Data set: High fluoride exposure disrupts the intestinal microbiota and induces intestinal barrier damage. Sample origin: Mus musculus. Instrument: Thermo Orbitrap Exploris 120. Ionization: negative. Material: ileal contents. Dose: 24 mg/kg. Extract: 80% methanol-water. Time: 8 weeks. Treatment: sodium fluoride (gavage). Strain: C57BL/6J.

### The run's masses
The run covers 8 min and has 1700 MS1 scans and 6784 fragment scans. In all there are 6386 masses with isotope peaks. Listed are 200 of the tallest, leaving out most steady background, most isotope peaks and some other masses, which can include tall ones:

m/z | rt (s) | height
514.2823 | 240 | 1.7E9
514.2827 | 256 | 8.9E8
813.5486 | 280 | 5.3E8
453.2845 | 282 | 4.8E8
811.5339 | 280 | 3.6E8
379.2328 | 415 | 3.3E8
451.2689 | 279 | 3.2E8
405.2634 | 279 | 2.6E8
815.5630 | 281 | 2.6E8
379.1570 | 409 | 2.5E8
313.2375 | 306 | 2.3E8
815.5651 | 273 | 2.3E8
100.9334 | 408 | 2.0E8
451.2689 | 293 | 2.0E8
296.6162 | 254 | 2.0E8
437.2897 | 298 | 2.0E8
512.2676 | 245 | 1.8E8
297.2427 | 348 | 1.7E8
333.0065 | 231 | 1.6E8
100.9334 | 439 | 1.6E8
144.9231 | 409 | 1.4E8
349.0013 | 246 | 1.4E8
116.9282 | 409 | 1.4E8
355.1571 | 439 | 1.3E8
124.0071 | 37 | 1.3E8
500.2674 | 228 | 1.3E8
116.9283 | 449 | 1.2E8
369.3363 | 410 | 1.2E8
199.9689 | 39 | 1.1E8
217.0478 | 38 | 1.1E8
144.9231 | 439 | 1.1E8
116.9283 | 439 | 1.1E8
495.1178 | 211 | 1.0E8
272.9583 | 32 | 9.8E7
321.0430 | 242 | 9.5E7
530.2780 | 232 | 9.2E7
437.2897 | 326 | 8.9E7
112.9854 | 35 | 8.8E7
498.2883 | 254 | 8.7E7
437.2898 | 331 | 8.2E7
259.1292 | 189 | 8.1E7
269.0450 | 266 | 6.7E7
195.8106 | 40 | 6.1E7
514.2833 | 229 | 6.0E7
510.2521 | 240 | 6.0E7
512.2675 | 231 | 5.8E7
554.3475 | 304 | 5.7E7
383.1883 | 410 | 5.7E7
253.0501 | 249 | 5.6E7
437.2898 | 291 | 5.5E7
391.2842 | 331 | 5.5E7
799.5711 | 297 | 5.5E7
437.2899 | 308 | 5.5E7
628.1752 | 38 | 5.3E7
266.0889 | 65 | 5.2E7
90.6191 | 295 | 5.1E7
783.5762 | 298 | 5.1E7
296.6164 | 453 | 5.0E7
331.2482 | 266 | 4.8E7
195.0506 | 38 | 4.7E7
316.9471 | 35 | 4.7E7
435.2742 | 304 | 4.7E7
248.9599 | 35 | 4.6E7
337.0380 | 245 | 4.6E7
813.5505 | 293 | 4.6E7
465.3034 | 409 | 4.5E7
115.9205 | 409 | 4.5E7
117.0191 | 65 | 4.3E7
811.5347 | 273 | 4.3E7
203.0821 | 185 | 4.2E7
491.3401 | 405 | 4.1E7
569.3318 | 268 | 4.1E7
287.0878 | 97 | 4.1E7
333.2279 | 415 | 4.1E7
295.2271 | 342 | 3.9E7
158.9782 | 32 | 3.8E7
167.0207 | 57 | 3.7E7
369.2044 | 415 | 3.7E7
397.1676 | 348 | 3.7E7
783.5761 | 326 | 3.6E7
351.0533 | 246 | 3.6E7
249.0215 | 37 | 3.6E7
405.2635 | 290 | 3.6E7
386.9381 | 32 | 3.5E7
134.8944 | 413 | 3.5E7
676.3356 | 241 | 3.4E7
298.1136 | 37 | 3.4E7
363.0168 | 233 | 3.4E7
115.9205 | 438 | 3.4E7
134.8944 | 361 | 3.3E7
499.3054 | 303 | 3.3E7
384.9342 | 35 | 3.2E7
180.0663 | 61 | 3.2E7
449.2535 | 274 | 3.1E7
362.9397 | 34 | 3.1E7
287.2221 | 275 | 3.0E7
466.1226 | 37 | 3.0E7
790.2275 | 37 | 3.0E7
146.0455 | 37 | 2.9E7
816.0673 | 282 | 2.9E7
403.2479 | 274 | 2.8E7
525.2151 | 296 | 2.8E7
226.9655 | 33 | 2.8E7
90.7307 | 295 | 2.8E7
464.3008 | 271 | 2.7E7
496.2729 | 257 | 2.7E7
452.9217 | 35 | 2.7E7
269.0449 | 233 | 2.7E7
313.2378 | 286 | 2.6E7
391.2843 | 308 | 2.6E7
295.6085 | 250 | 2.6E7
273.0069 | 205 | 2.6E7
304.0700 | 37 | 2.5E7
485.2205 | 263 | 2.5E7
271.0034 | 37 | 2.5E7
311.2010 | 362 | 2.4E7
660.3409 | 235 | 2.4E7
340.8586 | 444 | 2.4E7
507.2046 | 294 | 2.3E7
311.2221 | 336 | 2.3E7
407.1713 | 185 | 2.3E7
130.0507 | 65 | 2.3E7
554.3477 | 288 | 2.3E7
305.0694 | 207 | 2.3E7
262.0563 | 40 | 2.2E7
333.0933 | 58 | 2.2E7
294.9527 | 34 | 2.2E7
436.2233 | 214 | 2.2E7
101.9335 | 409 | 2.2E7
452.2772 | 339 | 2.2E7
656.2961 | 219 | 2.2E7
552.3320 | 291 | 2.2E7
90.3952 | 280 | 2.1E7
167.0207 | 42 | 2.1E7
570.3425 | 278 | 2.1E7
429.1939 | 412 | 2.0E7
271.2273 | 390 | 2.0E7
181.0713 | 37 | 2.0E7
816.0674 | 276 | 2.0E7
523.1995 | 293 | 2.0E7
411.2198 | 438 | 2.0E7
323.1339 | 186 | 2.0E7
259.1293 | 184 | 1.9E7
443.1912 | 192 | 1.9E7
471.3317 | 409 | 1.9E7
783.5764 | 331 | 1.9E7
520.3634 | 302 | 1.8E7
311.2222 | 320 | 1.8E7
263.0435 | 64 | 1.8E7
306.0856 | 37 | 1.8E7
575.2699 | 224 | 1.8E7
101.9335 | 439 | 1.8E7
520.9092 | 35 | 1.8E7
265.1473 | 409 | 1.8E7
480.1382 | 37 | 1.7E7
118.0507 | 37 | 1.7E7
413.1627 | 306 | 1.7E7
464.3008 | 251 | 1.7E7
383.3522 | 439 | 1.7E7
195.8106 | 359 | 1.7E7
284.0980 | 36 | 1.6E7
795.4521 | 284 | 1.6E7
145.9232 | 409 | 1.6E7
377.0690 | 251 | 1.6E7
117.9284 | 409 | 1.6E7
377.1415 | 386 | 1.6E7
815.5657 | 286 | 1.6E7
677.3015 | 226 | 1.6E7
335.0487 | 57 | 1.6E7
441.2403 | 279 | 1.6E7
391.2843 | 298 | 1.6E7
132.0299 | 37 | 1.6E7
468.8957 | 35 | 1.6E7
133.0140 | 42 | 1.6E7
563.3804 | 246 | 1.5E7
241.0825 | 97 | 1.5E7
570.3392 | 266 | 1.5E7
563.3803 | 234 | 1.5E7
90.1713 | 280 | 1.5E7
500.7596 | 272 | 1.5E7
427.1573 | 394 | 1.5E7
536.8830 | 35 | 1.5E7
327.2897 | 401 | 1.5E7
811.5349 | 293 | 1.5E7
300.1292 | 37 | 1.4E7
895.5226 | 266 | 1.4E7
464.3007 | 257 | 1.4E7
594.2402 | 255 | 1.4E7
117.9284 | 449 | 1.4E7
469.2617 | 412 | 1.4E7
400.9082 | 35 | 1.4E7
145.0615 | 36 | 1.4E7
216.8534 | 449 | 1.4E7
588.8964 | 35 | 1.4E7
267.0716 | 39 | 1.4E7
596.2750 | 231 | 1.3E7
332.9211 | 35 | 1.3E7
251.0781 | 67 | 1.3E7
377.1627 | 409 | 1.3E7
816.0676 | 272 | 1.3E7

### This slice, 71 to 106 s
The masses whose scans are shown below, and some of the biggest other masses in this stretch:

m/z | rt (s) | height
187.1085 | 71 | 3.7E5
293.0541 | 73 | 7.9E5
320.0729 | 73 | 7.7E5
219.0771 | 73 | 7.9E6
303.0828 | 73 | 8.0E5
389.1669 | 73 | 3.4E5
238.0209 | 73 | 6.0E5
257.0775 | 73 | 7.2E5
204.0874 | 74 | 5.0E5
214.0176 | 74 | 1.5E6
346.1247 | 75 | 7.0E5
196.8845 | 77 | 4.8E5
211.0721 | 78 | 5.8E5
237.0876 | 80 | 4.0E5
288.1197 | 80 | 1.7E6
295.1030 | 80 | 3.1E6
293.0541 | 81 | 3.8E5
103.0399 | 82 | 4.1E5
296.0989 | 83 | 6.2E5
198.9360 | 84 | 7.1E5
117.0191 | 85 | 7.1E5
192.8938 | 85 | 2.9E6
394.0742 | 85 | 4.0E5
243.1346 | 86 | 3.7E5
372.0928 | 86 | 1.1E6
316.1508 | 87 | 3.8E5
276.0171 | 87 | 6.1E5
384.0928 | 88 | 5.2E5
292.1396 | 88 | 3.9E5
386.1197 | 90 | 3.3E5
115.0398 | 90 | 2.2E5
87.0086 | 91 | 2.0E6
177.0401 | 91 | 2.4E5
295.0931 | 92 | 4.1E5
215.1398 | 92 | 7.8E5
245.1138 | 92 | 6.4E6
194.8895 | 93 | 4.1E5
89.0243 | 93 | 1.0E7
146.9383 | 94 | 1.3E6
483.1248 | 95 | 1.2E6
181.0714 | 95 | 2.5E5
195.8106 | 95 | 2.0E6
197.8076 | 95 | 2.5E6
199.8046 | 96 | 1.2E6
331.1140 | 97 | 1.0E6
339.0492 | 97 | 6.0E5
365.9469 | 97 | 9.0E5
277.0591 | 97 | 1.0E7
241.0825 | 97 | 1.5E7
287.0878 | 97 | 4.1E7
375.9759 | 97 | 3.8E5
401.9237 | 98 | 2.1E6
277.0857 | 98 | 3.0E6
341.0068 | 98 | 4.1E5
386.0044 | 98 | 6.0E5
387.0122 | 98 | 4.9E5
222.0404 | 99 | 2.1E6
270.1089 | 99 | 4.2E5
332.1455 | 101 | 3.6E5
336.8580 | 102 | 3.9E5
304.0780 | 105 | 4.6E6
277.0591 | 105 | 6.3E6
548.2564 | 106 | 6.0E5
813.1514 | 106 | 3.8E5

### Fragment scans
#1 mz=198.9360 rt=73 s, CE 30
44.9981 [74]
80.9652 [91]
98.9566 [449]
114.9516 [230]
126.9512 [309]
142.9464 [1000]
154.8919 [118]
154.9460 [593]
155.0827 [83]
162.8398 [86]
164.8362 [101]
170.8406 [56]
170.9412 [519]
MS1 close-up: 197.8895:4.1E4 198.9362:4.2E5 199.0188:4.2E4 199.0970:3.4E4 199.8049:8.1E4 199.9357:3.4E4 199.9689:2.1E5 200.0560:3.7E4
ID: Reads as inorganic or metal-containing ion. Confidence 0.80.

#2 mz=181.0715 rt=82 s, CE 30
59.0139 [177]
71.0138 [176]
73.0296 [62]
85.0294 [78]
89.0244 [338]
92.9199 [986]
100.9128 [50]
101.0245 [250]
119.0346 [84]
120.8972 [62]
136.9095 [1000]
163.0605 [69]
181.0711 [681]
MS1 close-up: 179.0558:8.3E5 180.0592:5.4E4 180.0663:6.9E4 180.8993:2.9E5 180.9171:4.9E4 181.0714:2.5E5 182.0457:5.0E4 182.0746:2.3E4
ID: The ion is C6H13O6-. Some main peaks are unassigned, so the spectrum may be mixed. The spectrum may be mixed.

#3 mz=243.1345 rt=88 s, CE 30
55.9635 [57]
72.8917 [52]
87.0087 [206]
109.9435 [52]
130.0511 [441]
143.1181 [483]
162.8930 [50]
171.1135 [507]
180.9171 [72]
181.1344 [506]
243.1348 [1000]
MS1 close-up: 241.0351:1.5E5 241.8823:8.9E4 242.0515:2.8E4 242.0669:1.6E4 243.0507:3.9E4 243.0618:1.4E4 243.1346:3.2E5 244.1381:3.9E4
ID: Ion C11H19N2O4-, likely [M-H]- of C11H20N2O4; structure open. Confidence 0.99. Likely class: Carboxylic acids and derivatives.
Peaks: 87.0087 C3H3O3-; 130.0511 C5H8NO3-; 143.1181 C7H15N2O-; 171.1135 C8H15N2O2-; 181.1344 C10H17N2O-; 243.1348 precursor
Structure candidates for C11H20N2O4 [M-H]-, most likely first: CC(C)CC(N)C(=O)N1CC(O)CC1C(=O)O (0.30); isoleucyl-hydroxyproline, CCC(C)C(N)C(=O)N1CC(O)CC1C(=O)O (0.24); something else (0.46)

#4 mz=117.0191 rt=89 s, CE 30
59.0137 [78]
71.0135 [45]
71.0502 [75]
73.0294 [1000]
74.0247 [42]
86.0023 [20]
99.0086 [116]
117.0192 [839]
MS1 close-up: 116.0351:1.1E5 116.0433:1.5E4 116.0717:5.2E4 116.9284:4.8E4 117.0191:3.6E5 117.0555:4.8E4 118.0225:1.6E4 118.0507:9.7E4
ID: The ion is C4H5O4-. Confidence 1.00.
Peaks: 59.0137 C2H3O2-; 71.0135 C3H3O2-; 73.0294 C3H5O2-; 99.0086 C4H3O3-; 117.0192 precursor

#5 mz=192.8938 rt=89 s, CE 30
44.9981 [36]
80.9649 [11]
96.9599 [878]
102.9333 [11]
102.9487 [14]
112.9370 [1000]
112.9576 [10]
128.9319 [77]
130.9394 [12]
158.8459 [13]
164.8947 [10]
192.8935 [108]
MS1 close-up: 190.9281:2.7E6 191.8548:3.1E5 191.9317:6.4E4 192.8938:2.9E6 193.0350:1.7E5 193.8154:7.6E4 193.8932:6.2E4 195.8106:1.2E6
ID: Reads as inorganic or metal-containing ion. Confidence 0.80.

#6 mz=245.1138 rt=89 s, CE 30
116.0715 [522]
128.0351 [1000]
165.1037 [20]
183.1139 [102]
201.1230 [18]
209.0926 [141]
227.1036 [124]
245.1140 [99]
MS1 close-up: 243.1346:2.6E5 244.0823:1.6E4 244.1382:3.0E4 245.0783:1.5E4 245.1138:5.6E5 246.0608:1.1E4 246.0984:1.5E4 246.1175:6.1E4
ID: The ion is C10H17N2O5-. Confidence 1.00.
Peaks: 116.0715 C5H10NO2-; 128.0351 C5H6NO3-; 183.1139 C9H15N2O2-; 209.0926 C10H13N2O3-; 227.1036 C10H15N2O4-; 245.1140 precursor

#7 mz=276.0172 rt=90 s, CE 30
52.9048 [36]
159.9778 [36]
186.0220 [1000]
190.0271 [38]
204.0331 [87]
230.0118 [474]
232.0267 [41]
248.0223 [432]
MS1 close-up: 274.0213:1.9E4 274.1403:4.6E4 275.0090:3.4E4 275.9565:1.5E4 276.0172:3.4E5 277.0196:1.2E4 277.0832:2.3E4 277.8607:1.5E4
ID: Best ion formula, uncertain: C9H10NO7S-. Confidence 0.67.
Peaks: 186.0220 C7H8NO3S-; 204.0331 C7H10NO4S-; 230.0118 C8H8NO5S-; 248.0223 C8H10NO6S-

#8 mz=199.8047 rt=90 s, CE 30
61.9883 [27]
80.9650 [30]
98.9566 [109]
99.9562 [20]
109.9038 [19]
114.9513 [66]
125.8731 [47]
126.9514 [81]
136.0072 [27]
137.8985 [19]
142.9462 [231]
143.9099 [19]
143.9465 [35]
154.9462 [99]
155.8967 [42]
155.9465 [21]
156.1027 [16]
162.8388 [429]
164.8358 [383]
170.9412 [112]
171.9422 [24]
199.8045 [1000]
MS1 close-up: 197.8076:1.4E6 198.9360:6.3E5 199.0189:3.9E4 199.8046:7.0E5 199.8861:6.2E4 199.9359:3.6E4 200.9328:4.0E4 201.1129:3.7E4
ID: Reads as inorganic or metal-containing ion. Confidence 0.80.

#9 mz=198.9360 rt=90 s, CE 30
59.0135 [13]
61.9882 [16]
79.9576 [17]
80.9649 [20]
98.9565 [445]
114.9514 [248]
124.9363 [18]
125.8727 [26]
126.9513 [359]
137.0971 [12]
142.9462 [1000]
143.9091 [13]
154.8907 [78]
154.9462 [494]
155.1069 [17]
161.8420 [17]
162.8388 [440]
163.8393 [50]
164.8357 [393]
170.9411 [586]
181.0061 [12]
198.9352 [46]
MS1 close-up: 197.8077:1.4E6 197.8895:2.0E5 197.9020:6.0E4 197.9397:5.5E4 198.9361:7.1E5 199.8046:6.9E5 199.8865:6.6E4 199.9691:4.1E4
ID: Reads as inorganic or metal-containing ion. Confidence 0.80.

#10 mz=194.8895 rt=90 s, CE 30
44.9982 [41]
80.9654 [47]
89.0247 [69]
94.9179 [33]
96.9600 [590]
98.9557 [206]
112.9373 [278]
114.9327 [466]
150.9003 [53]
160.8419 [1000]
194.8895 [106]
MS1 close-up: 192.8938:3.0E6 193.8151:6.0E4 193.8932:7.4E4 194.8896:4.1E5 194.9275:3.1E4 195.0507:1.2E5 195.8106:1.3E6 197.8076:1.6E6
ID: Reads as inorganic or metal-containing ion. Confidence 0.80.

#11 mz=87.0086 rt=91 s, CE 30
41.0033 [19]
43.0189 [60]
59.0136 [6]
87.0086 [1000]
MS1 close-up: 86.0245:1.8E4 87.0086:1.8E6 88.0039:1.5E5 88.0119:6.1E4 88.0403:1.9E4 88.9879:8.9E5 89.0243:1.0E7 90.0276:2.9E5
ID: The ion is C3H3O3-. Confidence 1.00.
Peaks: 41.0033 C2HO-; 43.0189 C2H3O-; 59.0136 C2H3O2-; 87.0086 precursor

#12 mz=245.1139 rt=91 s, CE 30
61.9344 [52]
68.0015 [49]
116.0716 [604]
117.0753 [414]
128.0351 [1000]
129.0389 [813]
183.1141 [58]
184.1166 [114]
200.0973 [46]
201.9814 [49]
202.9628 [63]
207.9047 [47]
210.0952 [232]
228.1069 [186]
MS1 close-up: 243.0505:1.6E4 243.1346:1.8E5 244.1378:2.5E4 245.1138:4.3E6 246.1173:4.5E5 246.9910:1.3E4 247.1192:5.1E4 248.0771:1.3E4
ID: Ion C10H17N2O5-, likely [M-H]- of C10H18N2O5; structure open. Some main peaks are unassigned, so the spectrum may be mixed.

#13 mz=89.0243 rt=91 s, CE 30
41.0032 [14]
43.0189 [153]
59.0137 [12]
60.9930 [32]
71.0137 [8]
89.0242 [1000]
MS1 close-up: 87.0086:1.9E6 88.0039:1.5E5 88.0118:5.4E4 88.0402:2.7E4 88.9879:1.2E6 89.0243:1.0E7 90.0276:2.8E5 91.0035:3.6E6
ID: The ion is C3H5O3-. May be an in-source fragment. Confidence 1.00.
Peaks: 41.0032 C2HO-; 43.0189 C2H3O-; 59.0137 C2H3O2-; 60.9930 CHO3-; 71.0137 C3H3O2-; 89.0242 precursor

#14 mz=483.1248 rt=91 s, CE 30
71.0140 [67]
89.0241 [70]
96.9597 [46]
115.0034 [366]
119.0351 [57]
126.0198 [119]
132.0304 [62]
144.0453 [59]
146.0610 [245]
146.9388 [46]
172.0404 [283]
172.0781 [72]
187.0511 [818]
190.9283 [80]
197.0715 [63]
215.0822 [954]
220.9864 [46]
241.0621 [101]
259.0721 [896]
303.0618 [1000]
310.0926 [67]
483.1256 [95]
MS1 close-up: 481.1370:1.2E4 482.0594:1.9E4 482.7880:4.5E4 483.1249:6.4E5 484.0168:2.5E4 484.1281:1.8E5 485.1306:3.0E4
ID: [M-H]- of C20H24N2O12; a weak lead is O=C(O)CC(NC(=O)CC1(OC2OC(CO)C(O)C(O)C2O)C(=O)Nc2ccccc21)C(=O)O or something close to it. Confidence 0.64. Likely class: Carboxylic acids and derivatives.
Peaks: 71.0140 C3H3O2-; 89.0241 C3H5O3-; 115.0034 C4H3O4-; 119.0351 C4H7O4-; 126.0198 C5H4NO3-; 132.0304 C4H6NO4-; 144.0453 C9H6NO-; 146.0610 C9H8NO-; 172.0404 C10H6NO2-; 187.0511 C10H7N2O2-; 197.0715 C12H9N2O-; 215.0822 C12H11N2O2-; 241.0621 C13H9N2O3-; 259.0721 C13H11N2O4-; 303.0618 C14H11N2O6-; 310.0926 C14H16NO7-; 483.1256 precursor

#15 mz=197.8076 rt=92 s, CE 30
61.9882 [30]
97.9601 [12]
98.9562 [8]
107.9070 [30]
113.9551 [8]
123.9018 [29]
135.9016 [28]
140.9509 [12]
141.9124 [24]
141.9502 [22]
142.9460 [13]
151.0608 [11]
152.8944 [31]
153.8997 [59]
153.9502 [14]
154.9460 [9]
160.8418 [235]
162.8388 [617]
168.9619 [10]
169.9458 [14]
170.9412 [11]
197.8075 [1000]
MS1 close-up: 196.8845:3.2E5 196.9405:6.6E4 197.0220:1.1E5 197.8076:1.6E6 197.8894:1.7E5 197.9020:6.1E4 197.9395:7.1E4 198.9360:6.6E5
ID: Reads as inorganic or metal-containing ion. Confidence 0.80.

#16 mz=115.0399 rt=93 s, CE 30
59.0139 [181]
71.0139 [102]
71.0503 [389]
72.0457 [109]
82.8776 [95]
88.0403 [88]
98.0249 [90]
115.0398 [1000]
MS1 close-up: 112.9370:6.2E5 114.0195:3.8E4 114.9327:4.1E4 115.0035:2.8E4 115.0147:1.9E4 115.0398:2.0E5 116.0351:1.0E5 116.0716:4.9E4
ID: Ion C5H7O3-, likely [M-H]- of C5H8O3; structure open. Confidence 0.95. Likely class: Fatty Acyls.
Peaks: 59.0139 C2H3O2-; 71.0139 C3H3O2-; 71.0503 C4H7O-; 115.0398 precursor
Structure candidates for C5H8O3 [M-H]-, most likely first: 5-oxopentanoate, O=CCCCC(=O)O (0.55); Levulinic acid, CC(=O)CCC(=O)O (0.04); something else (0.41)

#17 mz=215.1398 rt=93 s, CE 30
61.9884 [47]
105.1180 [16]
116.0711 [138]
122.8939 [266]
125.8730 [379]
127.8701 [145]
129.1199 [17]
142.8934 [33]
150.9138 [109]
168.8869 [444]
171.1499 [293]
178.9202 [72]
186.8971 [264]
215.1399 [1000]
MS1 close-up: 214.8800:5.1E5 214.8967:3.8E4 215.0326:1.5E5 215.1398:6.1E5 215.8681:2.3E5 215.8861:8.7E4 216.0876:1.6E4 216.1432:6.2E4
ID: The ion is C10H19N2O3-. Some main peaks are unassigned, so the spectrum may be mixed. The spectrum may be mixed.

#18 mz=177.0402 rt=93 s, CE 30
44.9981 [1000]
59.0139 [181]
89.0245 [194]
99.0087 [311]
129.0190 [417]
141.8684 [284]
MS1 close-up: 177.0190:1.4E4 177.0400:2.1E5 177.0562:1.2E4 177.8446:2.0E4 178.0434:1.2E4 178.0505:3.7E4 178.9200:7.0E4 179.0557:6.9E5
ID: The ion is C6H9O6-. Confidence 1.00.
Peaks: 44.9981 CHO2-; 59.0139 C2H3O2-; 89.0245 C3H5O3-; 99.0087 C4H3O3-; 129.0190 C5H5O4-

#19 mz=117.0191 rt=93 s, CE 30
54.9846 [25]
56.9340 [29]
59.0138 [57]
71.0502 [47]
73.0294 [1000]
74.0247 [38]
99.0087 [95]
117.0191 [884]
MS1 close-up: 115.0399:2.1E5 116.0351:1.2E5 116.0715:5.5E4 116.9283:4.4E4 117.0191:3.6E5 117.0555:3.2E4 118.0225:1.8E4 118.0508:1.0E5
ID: The ion is C4H5O4-. Confidence 1.00.
Peaks: 59.0138 C2H3O2-; 73.0294 C3H5O2-; 99.0087 C4H3O3-; 117.0191 precursor

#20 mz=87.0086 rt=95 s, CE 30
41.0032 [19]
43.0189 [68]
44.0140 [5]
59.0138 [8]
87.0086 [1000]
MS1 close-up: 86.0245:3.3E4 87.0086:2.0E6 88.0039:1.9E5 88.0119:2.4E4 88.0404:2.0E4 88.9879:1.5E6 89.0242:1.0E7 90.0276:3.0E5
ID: The ion is C3H3O3-. Confidence 1.00.
Peaks: 41.0032 C2HO-; 43.0189 C2H3O-; 59.0138 C2H3O2-; 87.0086 precursor

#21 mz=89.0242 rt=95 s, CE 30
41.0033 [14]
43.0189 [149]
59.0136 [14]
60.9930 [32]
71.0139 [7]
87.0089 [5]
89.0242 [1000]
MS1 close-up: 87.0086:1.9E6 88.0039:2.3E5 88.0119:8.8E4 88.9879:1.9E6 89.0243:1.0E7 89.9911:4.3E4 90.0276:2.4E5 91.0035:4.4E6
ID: The ion is C3H5O3-. May be an in-source fragment. Confidence 1.00.
Peaks: 41.0033 C2HO-; 43.0189 C2H3O-; 59.0136 C2H3O2-; 60.9930 CHO3-; 71.0139 C3H3O2-; 89.0242 precursor

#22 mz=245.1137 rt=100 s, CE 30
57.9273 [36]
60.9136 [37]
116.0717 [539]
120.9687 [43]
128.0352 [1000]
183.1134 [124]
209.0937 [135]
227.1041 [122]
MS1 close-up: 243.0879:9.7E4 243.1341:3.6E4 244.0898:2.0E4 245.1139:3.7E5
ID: The ion is C10H17N2O5-. Confidence 1.00. Likely class: Carboxylic acids and derivatives.
Peaks: 116.0717 C5H10NO2-; 128.0352 C5H6NO3-; 183.1134 C9H15N2O2-; 209.0937 C10H13N2O3-; 227.1041 C10H15N2O4-

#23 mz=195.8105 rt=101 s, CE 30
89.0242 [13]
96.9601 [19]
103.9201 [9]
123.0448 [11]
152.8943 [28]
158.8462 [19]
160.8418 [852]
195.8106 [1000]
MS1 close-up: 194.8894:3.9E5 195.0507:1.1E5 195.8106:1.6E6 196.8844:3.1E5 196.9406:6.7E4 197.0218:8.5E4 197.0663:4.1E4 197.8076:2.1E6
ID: Reads as inorganic or metal-containing ion. This scan alone may not settle the call. Confidence 0.76.

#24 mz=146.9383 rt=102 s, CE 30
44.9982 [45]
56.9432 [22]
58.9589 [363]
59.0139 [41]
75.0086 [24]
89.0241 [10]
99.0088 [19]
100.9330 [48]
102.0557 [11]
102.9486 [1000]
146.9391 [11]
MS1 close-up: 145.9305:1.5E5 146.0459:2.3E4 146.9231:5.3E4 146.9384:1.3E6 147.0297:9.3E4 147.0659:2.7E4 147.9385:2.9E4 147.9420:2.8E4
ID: Probably not a sample metabolite as such: iron adduct ion, FeC2H3O4-. Confidence 0.97.

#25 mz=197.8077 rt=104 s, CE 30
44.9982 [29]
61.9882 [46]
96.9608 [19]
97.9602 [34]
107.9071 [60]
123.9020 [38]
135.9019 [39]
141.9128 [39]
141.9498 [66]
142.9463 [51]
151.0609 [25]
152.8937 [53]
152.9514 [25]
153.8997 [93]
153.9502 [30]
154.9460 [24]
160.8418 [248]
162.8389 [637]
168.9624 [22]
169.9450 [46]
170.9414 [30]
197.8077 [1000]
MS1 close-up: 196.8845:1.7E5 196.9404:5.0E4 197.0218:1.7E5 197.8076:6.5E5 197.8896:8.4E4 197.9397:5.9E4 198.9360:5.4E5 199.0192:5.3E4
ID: Reads as inorganic or metal-containing ion. This scan alone may not settle the call. Confidence 0.78.

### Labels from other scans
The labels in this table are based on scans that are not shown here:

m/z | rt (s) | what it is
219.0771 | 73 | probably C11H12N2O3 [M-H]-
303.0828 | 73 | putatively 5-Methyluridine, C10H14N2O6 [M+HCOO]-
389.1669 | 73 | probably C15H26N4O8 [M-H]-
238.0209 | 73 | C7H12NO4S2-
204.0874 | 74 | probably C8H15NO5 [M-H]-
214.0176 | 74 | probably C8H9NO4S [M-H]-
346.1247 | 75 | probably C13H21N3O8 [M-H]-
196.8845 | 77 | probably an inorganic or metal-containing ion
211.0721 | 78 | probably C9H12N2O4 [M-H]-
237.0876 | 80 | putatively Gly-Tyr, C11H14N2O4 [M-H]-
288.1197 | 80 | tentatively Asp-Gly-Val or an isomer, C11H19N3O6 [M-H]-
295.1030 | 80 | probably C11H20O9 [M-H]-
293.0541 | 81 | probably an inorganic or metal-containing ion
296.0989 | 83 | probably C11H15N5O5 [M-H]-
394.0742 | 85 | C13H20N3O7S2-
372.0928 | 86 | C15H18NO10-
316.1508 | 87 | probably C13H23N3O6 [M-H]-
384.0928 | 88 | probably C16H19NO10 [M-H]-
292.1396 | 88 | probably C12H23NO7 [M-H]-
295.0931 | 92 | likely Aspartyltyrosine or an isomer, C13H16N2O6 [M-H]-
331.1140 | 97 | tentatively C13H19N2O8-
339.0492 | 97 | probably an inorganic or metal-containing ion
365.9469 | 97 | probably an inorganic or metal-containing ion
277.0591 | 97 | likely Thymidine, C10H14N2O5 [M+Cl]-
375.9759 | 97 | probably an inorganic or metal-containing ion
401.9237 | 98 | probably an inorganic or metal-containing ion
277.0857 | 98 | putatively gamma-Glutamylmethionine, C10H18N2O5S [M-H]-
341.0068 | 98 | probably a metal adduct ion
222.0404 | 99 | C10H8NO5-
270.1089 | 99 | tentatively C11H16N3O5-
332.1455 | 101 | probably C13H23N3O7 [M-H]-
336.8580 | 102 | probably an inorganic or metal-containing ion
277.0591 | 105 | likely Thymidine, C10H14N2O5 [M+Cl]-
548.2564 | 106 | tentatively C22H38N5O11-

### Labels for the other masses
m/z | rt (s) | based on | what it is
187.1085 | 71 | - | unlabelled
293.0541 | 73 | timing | probably [M+Cl]- of the molecule that gives 303.0828 (putatively 5-Methyluridine)
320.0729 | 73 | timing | probably [M+NO3]- of the molecule that gives 303.0828 (putatively 5-Methyluridine)
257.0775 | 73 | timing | probably [M-H]- of the molecule that gives 303.0828 (putatively 5-Methyluridine)
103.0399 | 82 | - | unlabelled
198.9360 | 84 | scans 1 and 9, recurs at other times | probably an inorganic or metal-containing ion (perhaps background, or a peak's tail)
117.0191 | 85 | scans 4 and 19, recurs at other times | C4H5O4- (perhaps background, or a peak's tail)
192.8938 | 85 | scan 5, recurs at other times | probably an inorganic or metal-containing ion (perhaps background, or a peak's tail)
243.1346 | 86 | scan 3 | probably C11H20N2O4 [M-H]-
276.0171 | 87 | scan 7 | tentatively C9H10NO7S-
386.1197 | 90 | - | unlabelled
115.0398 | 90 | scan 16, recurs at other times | probably C5H8O3 [M-H]- (perhaps background, or a peak's tail)
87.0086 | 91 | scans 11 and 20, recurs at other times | C3H3O3- (perhaps background, or a peak's tail)
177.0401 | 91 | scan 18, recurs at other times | C6H9O6- (perhaps background, or a peak's tail)
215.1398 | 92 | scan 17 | probably C10H19N2O3- (the spectrum may be mixed)
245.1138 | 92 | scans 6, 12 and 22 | probably C10H18N2O5 [M-H]- (the spectrum may be mixed)
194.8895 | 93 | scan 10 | probably an inorganic or metal-containing ion
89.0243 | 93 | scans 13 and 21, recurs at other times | C3H5O3- (perhaps background, or a peak's tail)
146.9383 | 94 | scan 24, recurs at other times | probably an iron adduct ion (perhaps background, or a peak's tail)
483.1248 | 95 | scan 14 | tentatively O=C(O)CC(NC(=O)CC1(OC2OC(CO)C(O)C(O)C2O)C(=O)Nc2ccccc21)C(=O)O or an isomer, C20H24N2O12 [M-H]-
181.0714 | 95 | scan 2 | probably C6H13O6- (the spectrum may be mixed)
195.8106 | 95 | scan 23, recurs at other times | probably an inorganic or metal-containing ion (perhaps background, or a peak's tail)
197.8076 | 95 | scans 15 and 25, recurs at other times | probably an inorganic or metal-containing ion (perhaps background, or a peak's tail)
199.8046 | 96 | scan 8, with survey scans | probably an isotope peak of 197.8076
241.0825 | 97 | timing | probably [M-H]- of the molecule that gives 277.0591 (likely Thymidine)
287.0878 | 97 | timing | probably [M+HCOO]- of the molecule that gives 277.0591 (likely Thymidine)
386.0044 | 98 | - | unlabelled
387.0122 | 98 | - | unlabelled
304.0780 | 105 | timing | probably [M+NO3]- of the molecule that gives 277.0591 (likely Thymidine)
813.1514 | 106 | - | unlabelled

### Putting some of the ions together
- At 73 s, 4 masses probably come from one molecule, putatively 5-Methyluridine (C10H14N2O6): 303.0828 [M+HCOO]-, 257.0775 [M-H]-, 293.0541 [M+Cl]- and 320.0729 [M+NO3]-.
- At 97 s, 3 masses probably come from one molecule, likely Thymidine (C10H14N2O5): 277.0591 [M+Cl]-, 241.0825 [M-H]- and 287.0878 [M+HCOO]-.
- At 105 s, 2 masses probably come from one molecule, likely Thymidine (C10H14N2O5): 277.0591 [M+Cl]- and 304.0780 [M+NO3]-.